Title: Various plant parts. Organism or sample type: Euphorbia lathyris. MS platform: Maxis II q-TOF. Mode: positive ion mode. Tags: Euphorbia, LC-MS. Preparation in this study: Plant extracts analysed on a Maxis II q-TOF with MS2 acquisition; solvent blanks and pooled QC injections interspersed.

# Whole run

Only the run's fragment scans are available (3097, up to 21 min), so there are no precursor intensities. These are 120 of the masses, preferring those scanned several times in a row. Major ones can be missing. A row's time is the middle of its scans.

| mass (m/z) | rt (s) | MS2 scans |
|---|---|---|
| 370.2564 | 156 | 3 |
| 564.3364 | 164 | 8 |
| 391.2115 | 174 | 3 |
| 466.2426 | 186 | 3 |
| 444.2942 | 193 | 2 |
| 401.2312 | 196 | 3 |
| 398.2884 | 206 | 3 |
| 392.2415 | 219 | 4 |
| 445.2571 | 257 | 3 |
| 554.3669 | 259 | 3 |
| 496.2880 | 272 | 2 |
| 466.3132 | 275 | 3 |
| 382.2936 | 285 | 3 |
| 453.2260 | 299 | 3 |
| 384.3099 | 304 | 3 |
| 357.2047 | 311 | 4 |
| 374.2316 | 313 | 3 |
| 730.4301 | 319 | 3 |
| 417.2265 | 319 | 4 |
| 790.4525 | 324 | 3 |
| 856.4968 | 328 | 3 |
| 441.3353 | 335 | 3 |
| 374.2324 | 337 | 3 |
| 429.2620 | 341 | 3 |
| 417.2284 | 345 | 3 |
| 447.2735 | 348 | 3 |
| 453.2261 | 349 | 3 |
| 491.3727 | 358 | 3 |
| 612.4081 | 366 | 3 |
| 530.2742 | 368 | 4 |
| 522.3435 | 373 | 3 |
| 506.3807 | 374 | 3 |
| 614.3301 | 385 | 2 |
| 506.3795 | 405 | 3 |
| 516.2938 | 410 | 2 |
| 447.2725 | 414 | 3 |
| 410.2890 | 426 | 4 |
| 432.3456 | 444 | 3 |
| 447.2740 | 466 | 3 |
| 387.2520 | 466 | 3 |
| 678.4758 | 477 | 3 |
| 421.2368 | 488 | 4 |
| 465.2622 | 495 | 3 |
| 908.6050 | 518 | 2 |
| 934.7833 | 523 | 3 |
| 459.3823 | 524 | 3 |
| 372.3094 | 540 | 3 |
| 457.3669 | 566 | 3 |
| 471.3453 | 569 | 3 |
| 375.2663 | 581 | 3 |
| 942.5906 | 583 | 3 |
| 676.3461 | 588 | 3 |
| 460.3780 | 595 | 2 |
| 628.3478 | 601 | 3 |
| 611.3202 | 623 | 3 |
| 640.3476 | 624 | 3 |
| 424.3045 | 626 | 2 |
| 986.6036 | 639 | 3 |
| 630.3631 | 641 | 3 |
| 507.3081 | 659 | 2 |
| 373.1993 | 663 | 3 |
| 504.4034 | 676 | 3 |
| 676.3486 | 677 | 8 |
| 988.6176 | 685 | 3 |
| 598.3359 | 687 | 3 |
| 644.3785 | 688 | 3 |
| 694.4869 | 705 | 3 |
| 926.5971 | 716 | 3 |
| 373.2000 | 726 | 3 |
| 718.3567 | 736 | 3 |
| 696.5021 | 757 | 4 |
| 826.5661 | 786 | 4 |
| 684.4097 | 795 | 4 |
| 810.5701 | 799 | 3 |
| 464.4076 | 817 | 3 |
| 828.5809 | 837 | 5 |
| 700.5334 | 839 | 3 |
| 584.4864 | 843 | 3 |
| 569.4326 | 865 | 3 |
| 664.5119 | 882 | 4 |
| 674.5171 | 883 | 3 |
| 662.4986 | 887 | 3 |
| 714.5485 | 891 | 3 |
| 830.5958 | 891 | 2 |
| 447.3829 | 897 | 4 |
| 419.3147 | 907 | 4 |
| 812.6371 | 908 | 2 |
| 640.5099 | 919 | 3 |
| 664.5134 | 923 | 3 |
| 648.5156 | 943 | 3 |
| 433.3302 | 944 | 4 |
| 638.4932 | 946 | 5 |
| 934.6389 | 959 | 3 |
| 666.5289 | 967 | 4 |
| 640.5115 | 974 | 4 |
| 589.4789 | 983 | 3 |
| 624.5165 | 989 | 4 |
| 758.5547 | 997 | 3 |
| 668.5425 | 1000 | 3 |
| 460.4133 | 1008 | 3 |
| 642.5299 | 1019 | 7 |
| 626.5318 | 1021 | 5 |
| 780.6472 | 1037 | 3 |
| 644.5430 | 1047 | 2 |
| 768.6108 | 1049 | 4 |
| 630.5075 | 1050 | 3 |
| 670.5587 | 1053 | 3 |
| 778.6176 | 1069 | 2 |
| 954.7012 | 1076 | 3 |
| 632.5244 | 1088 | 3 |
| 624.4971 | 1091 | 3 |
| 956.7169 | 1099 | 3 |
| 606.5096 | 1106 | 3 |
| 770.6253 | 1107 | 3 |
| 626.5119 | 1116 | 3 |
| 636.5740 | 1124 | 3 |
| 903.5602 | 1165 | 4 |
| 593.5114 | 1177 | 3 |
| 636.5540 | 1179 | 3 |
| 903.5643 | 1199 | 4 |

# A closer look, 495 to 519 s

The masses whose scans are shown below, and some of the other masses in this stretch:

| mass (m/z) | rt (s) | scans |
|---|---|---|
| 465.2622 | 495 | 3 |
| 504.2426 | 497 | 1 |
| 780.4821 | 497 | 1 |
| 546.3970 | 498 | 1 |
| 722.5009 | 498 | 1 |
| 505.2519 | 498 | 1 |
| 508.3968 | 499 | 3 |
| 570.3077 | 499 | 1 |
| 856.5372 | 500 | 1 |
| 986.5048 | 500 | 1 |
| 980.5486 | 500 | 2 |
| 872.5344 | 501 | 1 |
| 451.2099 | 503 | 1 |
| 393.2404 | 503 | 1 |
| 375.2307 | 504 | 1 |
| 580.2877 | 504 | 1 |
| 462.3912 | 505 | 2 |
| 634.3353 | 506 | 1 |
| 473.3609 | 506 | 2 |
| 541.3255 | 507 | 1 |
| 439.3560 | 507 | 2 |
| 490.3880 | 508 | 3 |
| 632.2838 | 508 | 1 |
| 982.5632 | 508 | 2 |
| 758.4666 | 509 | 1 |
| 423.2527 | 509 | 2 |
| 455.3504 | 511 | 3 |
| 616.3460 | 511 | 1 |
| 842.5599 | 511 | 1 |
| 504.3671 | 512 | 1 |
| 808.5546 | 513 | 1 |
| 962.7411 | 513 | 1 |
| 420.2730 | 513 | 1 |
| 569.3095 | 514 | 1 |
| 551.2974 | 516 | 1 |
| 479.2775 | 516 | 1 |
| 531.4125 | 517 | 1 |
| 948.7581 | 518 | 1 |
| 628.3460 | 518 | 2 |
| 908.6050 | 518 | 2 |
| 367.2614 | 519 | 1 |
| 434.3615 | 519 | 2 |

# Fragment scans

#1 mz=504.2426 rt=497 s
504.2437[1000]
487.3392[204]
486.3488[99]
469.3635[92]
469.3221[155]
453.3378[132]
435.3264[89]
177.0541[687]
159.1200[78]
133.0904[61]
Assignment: Unknown.

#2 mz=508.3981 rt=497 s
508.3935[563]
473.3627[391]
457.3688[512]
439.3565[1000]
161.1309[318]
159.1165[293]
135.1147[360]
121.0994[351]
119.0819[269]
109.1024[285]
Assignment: Tentative composition C30H54NO5+. A better scan would help confirm this.

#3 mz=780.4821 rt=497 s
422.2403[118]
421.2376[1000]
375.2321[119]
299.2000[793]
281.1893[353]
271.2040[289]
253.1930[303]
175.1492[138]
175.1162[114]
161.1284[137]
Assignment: No annotation.

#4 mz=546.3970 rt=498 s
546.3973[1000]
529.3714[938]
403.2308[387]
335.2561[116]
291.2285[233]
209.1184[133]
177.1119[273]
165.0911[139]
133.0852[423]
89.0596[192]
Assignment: Likely formula C29H52O8 ([M+NH4]+, ion C29H56NO8+). Confidence 0.96. Class: Benzene and substituted derivatives.
Candidates for C29H52O8 [M+NH4]+, with the chance of each: 20% CCCCCCC(C)(C)c1ccc(OCCOCCOCCOCCOCCOCCOCCO)cc1; 15% CCCCCCCCCc1ccc(OCCOCCOCCOCCOCCOCCOCCO)cc1; 5% CCC(C)CCC(CC)c1ccc(OCCOCCOCCOCCOCCOCCOCCO)cc1; 4% CC(C)CCCCCCc1ccc(OCCOCCOCCOCCOCCOCCOCCO)cc1; 56% none of these
Peak assignments: m/z 546.3973 precursor; m/z 529.3714 C29H53O8+ (NH3 lost); m/z 403.2308 C20H35O8+; m/z 291.2285 C19H31O2+; m/z 209.1184 C15H15N+•; m/z 165.0911 C10H13O2+

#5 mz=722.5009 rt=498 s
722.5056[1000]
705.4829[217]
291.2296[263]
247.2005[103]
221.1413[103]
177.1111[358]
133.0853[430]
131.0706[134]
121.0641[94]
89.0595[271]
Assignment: [M+NH4]+ of C37H68O12; a weak lead is CCCCCCCCCc1ccc(OCCOCCOCCOCCOCCOCCOCCOCCOCCOCCOCCO)cc1 or something close to it. Confidence 0.51.
Candidates for C37H68O12 [M+NH4]+, with the chance of each: 26% CCCCCCCCCc1ccc(OCCOCCOCCOCCOCCOCCOCCOCCOCCOCCOCCO)cc1; 14% CCCCCCC(C)(C)c1ccc(OCCOCCOCCOCCOCCOCCOCCOCCOCCOCCOCCO)cc1; 3% CCC(C)CCC(CC)c1ccc(OCCOCCOCCOCCOCCOCCOCCOCCOCCOCCOCCO)cc1; 57% none of these
Peak assignments: m/z 722.5056 precursor; m/z 291.2296 C19H31O2+; m/z 177.1111 C8H17O4+; m/z 121.0641 C8H9O+; m/z 89.0595 C4H9O2+

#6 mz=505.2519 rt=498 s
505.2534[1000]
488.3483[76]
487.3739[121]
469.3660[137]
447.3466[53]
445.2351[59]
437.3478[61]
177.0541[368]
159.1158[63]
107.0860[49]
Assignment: Fragments with one fitting formula: 159.1158 C12H15+.

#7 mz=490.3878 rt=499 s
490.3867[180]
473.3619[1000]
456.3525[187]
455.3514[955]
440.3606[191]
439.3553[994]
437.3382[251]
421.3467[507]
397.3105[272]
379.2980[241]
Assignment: Composition C30H52NO4+; not identified further. Confidence 1.00.
Peak assignments: m/z 490.3867 precursor; m/z 473.3619 C30H49O4+ (NH3 lost); m/z 455.3514 C30H47O3+ (H2O + NH3 lost); m/z 437.3382 C30H45O2+ (2 H2O + NH3 lost); m/z 397.3105 C27H41O2+; m/z 379.2980 C27H39O+

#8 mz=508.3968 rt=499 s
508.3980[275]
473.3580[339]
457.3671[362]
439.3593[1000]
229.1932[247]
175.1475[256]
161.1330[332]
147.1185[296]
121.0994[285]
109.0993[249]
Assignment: Likely formula C30H50O5 ([M+NH4]+, ion C30H54NO5+).

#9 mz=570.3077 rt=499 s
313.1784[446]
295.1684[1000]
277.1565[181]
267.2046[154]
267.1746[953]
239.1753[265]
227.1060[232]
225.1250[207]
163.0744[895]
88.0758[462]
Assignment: Fragments with one fitting formula: 88.0758 C4H10NO+.

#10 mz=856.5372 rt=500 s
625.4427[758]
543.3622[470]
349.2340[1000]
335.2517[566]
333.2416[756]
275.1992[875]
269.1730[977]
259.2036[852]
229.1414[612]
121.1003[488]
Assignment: Unassigned.

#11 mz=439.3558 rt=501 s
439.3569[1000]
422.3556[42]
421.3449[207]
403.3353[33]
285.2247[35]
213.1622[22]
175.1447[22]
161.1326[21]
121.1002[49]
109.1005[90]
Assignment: Composition C30H47O2+; not identified further. Confidence 0.99.
Peak assignments: m/z 439.3569 precursor; m/z 421.3449 C30H45O+ (H2O lost); m/z 403.3353 C30H43+ (2 H2O lost); m/z 213.1622 C16H21+; m/z 109.1005 C8H13+

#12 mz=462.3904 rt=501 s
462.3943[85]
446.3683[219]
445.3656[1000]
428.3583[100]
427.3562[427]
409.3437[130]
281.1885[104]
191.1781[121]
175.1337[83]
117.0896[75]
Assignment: Likely formula C29H48O3 ([M+NH4]+, ion C29H52NO3+). Confidence 0.87.
Peak assignments: m/z 462.3943 precursor; m/z 445.3656 C29H49O3+ (NH3 lost); m/z 427.3562 C29H47O2+ (H2O + NH3 lost); m/z 409.3437 C29H45O+ (2 H2O + NH3 lost); m/z 191.1781 C14H23+; m/z 117.0896 C6H13O2+

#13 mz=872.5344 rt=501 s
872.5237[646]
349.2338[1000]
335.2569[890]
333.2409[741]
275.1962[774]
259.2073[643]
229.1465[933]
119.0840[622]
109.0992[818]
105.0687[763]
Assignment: Tentative composition C45H78NO15+. A better scan would help confirm this. Confidence 0.73.
Peak assignments: m/z 872.5237 precursor; m/z 349.2338 C21H33O4+; m/z 335.2569 C21H35O3+; m/z 333.2409 C21H33O3+; m/z 119.0840 C9H11+; m/z 105.0687 C8H9+

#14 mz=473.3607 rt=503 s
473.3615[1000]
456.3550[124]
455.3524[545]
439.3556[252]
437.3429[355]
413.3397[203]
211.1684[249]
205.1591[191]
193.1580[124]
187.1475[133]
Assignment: Composition C30H49O4+; not identified further. A better scan would help confirm this. Confidence 0.98.
Peak assignments: m/z 473.3615 precursor; m/z 455.3524 C30H47O3+ (H2O lost); m/z 413.3397 C28H45O2+ (C2H4O2 lost); m/z 211.1684 C13H23O2+; m/z 193.1580 C13H21O+; m/z 187.1475 C14H19+

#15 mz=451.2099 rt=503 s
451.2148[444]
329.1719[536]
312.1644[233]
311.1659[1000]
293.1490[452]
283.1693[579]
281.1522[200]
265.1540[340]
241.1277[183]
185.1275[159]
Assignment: Tentative composition C27H31O6+.

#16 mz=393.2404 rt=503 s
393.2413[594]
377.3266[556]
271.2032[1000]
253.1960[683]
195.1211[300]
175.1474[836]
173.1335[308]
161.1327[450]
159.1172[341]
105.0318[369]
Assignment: Tentative composition C26H33O3+. This ion alone may not settle the call.

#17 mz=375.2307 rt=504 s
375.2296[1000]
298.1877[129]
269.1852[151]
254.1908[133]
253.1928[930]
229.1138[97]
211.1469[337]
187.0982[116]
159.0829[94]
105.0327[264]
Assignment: Tentative composition C26H31O2+. Confidence 0.81.
Candidates, with the chance of each: 6% CC12CCC=CC1=CC=C1C2CCC2(C)C(OC(=O)c3ccccc3)CCC12 as [M+H]+; 5% testosterone benzoate, CC12CCC(=O)C=C1CCC1C2CCC2(C)C(OC(=O)c3ccccc3)CCC12 as [M+H-H2O]+; 89% none of these
Peak assignments: m/z 375.2296 precursor; m/z 253.1928 C19H25+; m/z 211.1469 C16H19+; m/z 105.0327 C7H5O+

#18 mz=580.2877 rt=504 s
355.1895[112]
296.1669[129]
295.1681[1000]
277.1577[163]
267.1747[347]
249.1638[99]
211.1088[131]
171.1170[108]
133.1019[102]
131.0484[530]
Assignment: No confident match or formula.

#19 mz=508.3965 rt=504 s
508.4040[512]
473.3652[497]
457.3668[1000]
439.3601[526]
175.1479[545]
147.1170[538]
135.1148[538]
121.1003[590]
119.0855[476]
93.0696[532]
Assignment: Fragments with one fitting formula: 147.1170 C11H15+, 119.0855 C9H11+, 93.0696 C7H9+.

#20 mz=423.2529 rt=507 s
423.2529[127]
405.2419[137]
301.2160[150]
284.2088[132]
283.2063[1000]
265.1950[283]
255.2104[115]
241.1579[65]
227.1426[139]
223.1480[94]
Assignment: Composition C27H35O4+; not identified further.

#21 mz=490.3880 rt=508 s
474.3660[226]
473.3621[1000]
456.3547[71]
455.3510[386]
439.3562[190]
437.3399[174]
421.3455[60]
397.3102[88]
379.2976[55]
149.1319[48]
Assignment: Composition C30H52NO4+; not identified further. Confidence 0.99.
Peak assignments: m/z 473.3621 C30H49O4+ (NH3 lost); m/z 455.3510 C30H47O3+ (H2O + NH3 lost); m/z 437.3399 C30H45O2+ (2 H2O + NH3 lost); m/z 397.3102 C27H41O2+; m/z 379.2976 C27H39O+

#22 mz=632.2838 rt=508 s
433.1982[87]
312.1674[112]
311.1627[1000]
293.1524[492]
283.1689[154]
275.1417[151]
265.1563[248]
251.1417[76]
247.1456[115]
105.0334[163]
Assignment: Likely formula C36H38O9 ([M+NH4]+, ion C36H42NO9+). Confidence 0.98. Class: Prenol lipids.
Peak assignments: m/z 433.1982 C27H29O5+; m/z 311.1627 C20H23O3+; m/z 293.1524 C20H21O2+; m/z 283.1689 C19H23O2+; m/z 275.1417 C20H19O+; m/z 265.1563 C19H21O+; m/z 251.1417 C18H19O+; m/z 247.1456 C19H19+; m/z 105.0334 C7H5O+

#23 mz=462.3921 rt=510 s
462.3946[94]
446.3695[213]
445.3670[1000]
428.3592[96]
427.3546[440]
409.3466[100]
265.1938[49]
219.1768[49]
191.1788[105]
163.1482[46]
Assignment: Composition C29H52NO3+; not identified further. Confidence 1.00.
Peak assignments: m/z 462.3946 precursor; m/z 445.3670 C29H49O3+ (NH3 lost); m/z 427.3546 C29H47O2+ (H2O + NH3 lost); m/z 409.3466 C29H45O+ (2 H2O + NH3 lost); m/z 191.1788 C14H23+; m/z 163.1482 C12H19+

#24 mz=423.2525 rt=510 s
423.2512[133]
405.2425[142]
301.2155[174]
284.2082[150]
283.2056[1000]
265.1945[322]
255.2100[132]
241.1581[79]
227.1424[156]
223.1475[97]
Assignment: Composition C27H35O4+; not identified further. Confidence 0.95.
Peak assignments: m/z 423.2512 precursor; m/z 405.2425 C27H33O3+ (H2O lost); m/z 301.2155 C20H29O2+; m/z 283.2056 C20H27O+; m/z 265.1945 C20H25+; m/z 255.2100 C19H27+; m/z 241.1581 C17H21O+; m/z 227.1424 C16H19O+; m/z 223.1475 C17H19+

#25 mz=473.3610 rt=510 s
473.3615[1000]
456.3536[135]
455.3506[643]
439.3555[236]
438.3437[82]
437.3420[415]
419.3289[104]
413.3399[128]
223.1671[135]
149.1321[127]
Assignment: Likely formula C30H48O4 ([M+H]+, ion C30H49O4+). A better scan would help confirm this. Confidence 0.77.
Peak assignments: m/z 473.3615 precursor; m/z 455.3506 C30H47O3+ (H2O lost); m/z 419.3289 C30H43O+ (3 H2O lost); m/z 413.3399 C28H45O2+ (C2H4O2 lost); m/z 223.1671 C14H23O2+

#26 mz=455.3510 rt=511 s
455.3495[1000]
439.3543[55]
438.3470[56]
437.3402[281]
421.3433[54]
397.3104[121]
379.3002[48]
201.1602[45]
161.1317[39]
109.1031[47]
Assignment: Likely formula C30H46O3 ([M+H]+, ion C30H47O3+). Confidence 0.77.
Peak assignments: m/z 455.3495 precursor; m/z 438.3470 C30H46O2+•; m/z 437.3402 C30H45O2+ (H2O lost); m/z 397.3104 C27H41O2+ (C3H6O lost)

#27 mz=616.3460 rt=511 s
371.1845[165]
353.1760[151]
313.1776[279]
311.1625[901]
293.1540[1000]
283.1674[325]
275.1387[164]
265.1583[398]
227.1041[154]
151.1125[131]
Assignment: Likely formula C34H46O9 ([M+NH4]+, ion C34H50NO9+). Confidence 0.96. Class: Prenol lipids.
Peak assignments: m/z 371.1845 C22H27O5+; m/z 313.1776 C20H25O3+; m/z 311.1625 C20H23O3+; m/z 283.1674 C19H23O2+; m/z 265.1583 C19H21O+; m/z 227.1041 C15H15O2+

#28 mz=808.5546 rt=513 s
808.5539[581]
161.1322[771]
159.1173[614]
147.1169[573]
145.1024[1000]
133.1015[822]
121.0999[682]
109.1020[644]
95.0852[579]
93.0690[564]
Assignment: Fragments with one fitting formula: 147.1169 C11H15+, 95.0852 C7H11+, 93.0690 C7H9+.

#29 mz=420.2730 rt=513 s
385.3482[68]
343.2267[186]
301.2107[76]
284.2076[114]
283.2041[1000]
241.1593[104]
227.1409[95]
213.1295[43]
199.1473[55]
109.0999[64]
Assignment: Likely formula C24H34O5 ([M+NH4]+, ion C24H38NO5+). Confidence 0.87.
Candidates for C24H34O5 [M+NH4]+, with the chance of each: 20% 6alpha,7beta-diacetoxyvouacapane, CC(=O)OC1C(OC(C)=O)C2C(C)(C)CCCC2(C)C2Cc3occc3C(C)C12; 80% none of these
Peak assignments: m/z 343.2267 C22H31O3+ (C2H7NO2 lost); m/z 283.2041 C20H27O+; m/z 227.1409 C16H19O+; m/z 199.1473 C15H19+; m/z 109.0999 C8H13+

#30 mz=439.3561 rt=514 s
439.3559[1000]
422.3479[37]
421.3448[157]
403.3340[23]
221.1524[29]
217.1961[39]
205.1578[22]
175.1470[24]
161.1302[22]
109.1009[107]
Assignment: Composition C30H47O2+; not identified further. Confidence 1.00. Class: Prenol lipids.
Peak assignments: m/z 439.3559 precursor; m/z 421.3448 C30H45O+ (H2O lost); m/z 403.3340 C30H43+ (2 H2O lost); m/z 221.1524 C14H21O2+; m/z 205.1578 C14H21O+; m/z 175.1470 C13H19+; m/z 109.1009 C8H13+

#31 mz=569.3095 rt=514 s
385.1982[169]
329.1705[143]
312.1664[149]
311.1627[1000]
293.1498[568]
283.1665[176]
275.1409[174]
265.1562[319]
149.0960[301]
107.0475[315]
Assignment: Tentative composition C33H45O8+. Confidence 0.79.
Peak assignments: m/z 385.1982 C23H29O5+; m/z 311.1627 C20H23O3+; m/z 283.1665 C19H23O2+; m/z 275.1409 C20H19O+; m/z 265.1562 C19H21O+; m/z 149.0960 C10H13O+; m/z 107.0475 C7H7O+

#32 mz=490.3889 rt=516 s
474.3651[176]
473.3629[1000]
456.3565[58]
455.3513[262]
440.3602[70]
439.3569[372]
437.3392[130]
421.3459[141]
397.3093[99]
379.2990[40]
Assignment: Likely formula C30H48O4 ([M+NH4]+, ion C30H52NO4+). Confidence 0.95.
Peak assignments: m/z 473.3629 C30H49O4+ (NH3 lost); m/z 455.3513 C30H47O3+ (H2O + NH3 lost); m/z 437.3392 C30H45O2+ (2 H2O + NH3 lost); m/z 397.3093 C27H41O2+; m/z 379.2990 C27H39O+

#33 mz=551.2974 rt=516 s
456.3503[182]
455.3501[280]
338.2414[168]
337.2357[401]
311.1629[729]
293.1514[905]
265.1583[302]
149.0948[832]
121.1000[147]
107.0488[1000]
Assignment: Composition C33H43O7+; not identified further. Confidence 0.98. Class: Prenol lipids.
Peak assignments: m/z 337.2357 C20H33O4+; m/z 311.1629 C20H23O3+; m/z 293.1514 C20H21O2+; m/z 265.1583 C19H21O+; m/z 149.0948 C10H13O+; m/z 107.0488 C7H7O+

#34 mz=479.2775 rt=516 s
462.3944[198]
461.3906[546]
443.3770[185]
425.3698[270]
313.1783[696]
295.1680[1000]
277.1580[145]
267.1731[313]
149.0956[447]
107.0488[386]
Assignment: Likely formula C30H38O5 ([M+H]+, ion C30H39O5+). Confidence 0.75. Class: Prenol lipids.
Peak assignments: m/z 313.1783 C20H25O3+; m/z 295.1680 C20H23O2+; m/z 277.1580 C20H21O+; m/z 267.1731 C19H23O+; m/z 149.0956 C10H13O+; m/z 107.0488 C7H7O+

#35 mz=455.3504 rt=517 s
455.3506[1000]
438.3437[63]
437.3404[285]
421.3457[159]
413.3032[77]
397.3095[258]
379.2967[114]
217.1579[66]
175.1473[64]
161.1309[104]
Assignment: Composition C30H47O3+; not identified further. Confidence 1.00.
Peak assignments: m/z 455.3506 precursor; m/z 437.3404 C30H45O2+ (H2O lost); m/z 413.3032 C27H41O3+ (C3H6 lost); m/z 397.3095 C27H41O2+ (C3H6O lost); m/z 379.2967 C27H39O+ (C3H8O2 lost); m/z 217.1579 C15H21O+; m/z 175.1473 C13H19+

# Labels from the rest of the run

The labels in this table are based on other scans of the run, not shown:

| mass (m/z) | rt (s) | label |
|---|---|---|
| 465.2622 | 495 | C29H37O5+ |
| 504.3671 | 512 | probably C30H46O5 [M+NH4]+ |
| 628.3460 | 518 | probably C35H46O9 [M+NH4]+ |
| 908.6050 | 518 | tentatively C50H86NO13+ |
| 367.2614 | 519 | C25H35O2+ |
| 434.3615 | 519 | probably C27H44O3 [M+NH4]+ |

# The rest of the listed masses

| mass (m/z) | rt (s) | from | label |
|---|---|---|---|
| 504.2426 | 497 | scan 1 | unassigned |
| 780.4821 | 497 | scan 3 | unassigned |
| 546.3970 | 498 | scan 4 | probably C29H52O8 [M+NH4]+, in a PEG-type series, so probably a contaminant |
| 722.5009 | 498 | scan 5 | tentatively CCCCCCCCCc1ccc(OCCOCCOCCOCCOCCOCCOCCOCCOCCOCCOCCO)cc1 or an isomer, C37H68O12 [M+NH4]+, usually a lab contaminant |
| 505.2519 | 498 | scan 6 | unassigned |
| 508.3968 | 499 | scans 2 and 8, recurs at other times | probably C30H50O5 [M+NH4]+ (perhaps background, or a peak's tail) |
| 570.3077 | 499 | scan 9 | unassigned |
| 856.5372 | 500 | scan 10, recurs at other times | unassigned (perhaps background, or a peak's tail) |
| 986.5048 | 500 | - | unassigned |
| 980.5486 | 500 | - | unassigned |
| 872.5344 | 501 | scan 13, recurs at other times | tentatively C45H78NO15+ (perhaps background, or a peak's tail) |
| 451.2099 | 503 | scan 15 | tentatively C27H31O6+ |
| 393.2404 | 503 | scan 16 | tentatively C26H33O3+ |
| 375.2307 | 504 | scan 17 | tentatively C26H31O2+ |
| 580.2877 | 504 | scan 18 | unassigned |
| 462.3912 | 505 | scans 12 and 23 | probably C29H48O3 [M+NH4]+ |
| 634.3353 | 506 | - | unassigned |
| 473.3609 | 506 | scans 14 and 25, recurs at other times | probably C30H48O4 [M+H]+ (perhaps background, or a peak's tail) |
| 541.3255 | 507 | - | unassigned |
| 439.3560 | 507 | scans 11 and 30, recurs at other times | C30H47O2+ (perhaps background, or a peak's tail) |
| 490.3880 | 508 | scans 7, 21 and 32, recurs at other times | probably C30H48O4 [M+NH4]+ (perhaps background, or a peak's tail) |
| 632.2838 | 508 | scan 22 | probably C36H38O9 [M+NH4]+ |
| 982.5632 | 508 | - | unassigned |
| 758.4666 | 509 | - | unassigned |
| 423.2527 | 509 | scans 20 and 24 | probably C27H35O4+ |
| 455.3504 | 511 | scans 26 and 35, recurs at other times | probably C30H46O3 [M+H]+ (perhaps background, or a peak's tail) |
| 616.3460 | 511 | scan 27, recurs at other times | probably C34H46O9 [M+NH4]+ (perhaps background, or a peak's tail) |
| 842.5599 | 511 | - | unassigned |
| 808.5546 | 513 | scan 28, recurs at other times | unassigned (perhaps background, or a peak's tail) |
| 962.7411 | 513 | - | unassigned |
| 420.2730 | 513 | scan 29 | probably C24H34O5 [M+NH4]+ |
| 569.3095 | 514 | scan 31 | tentatively C33H45O8+ |
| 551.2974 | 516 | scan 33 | C33H43O7+ |
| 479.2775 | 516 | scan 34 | probably C30H38O5 [M+H]+ |
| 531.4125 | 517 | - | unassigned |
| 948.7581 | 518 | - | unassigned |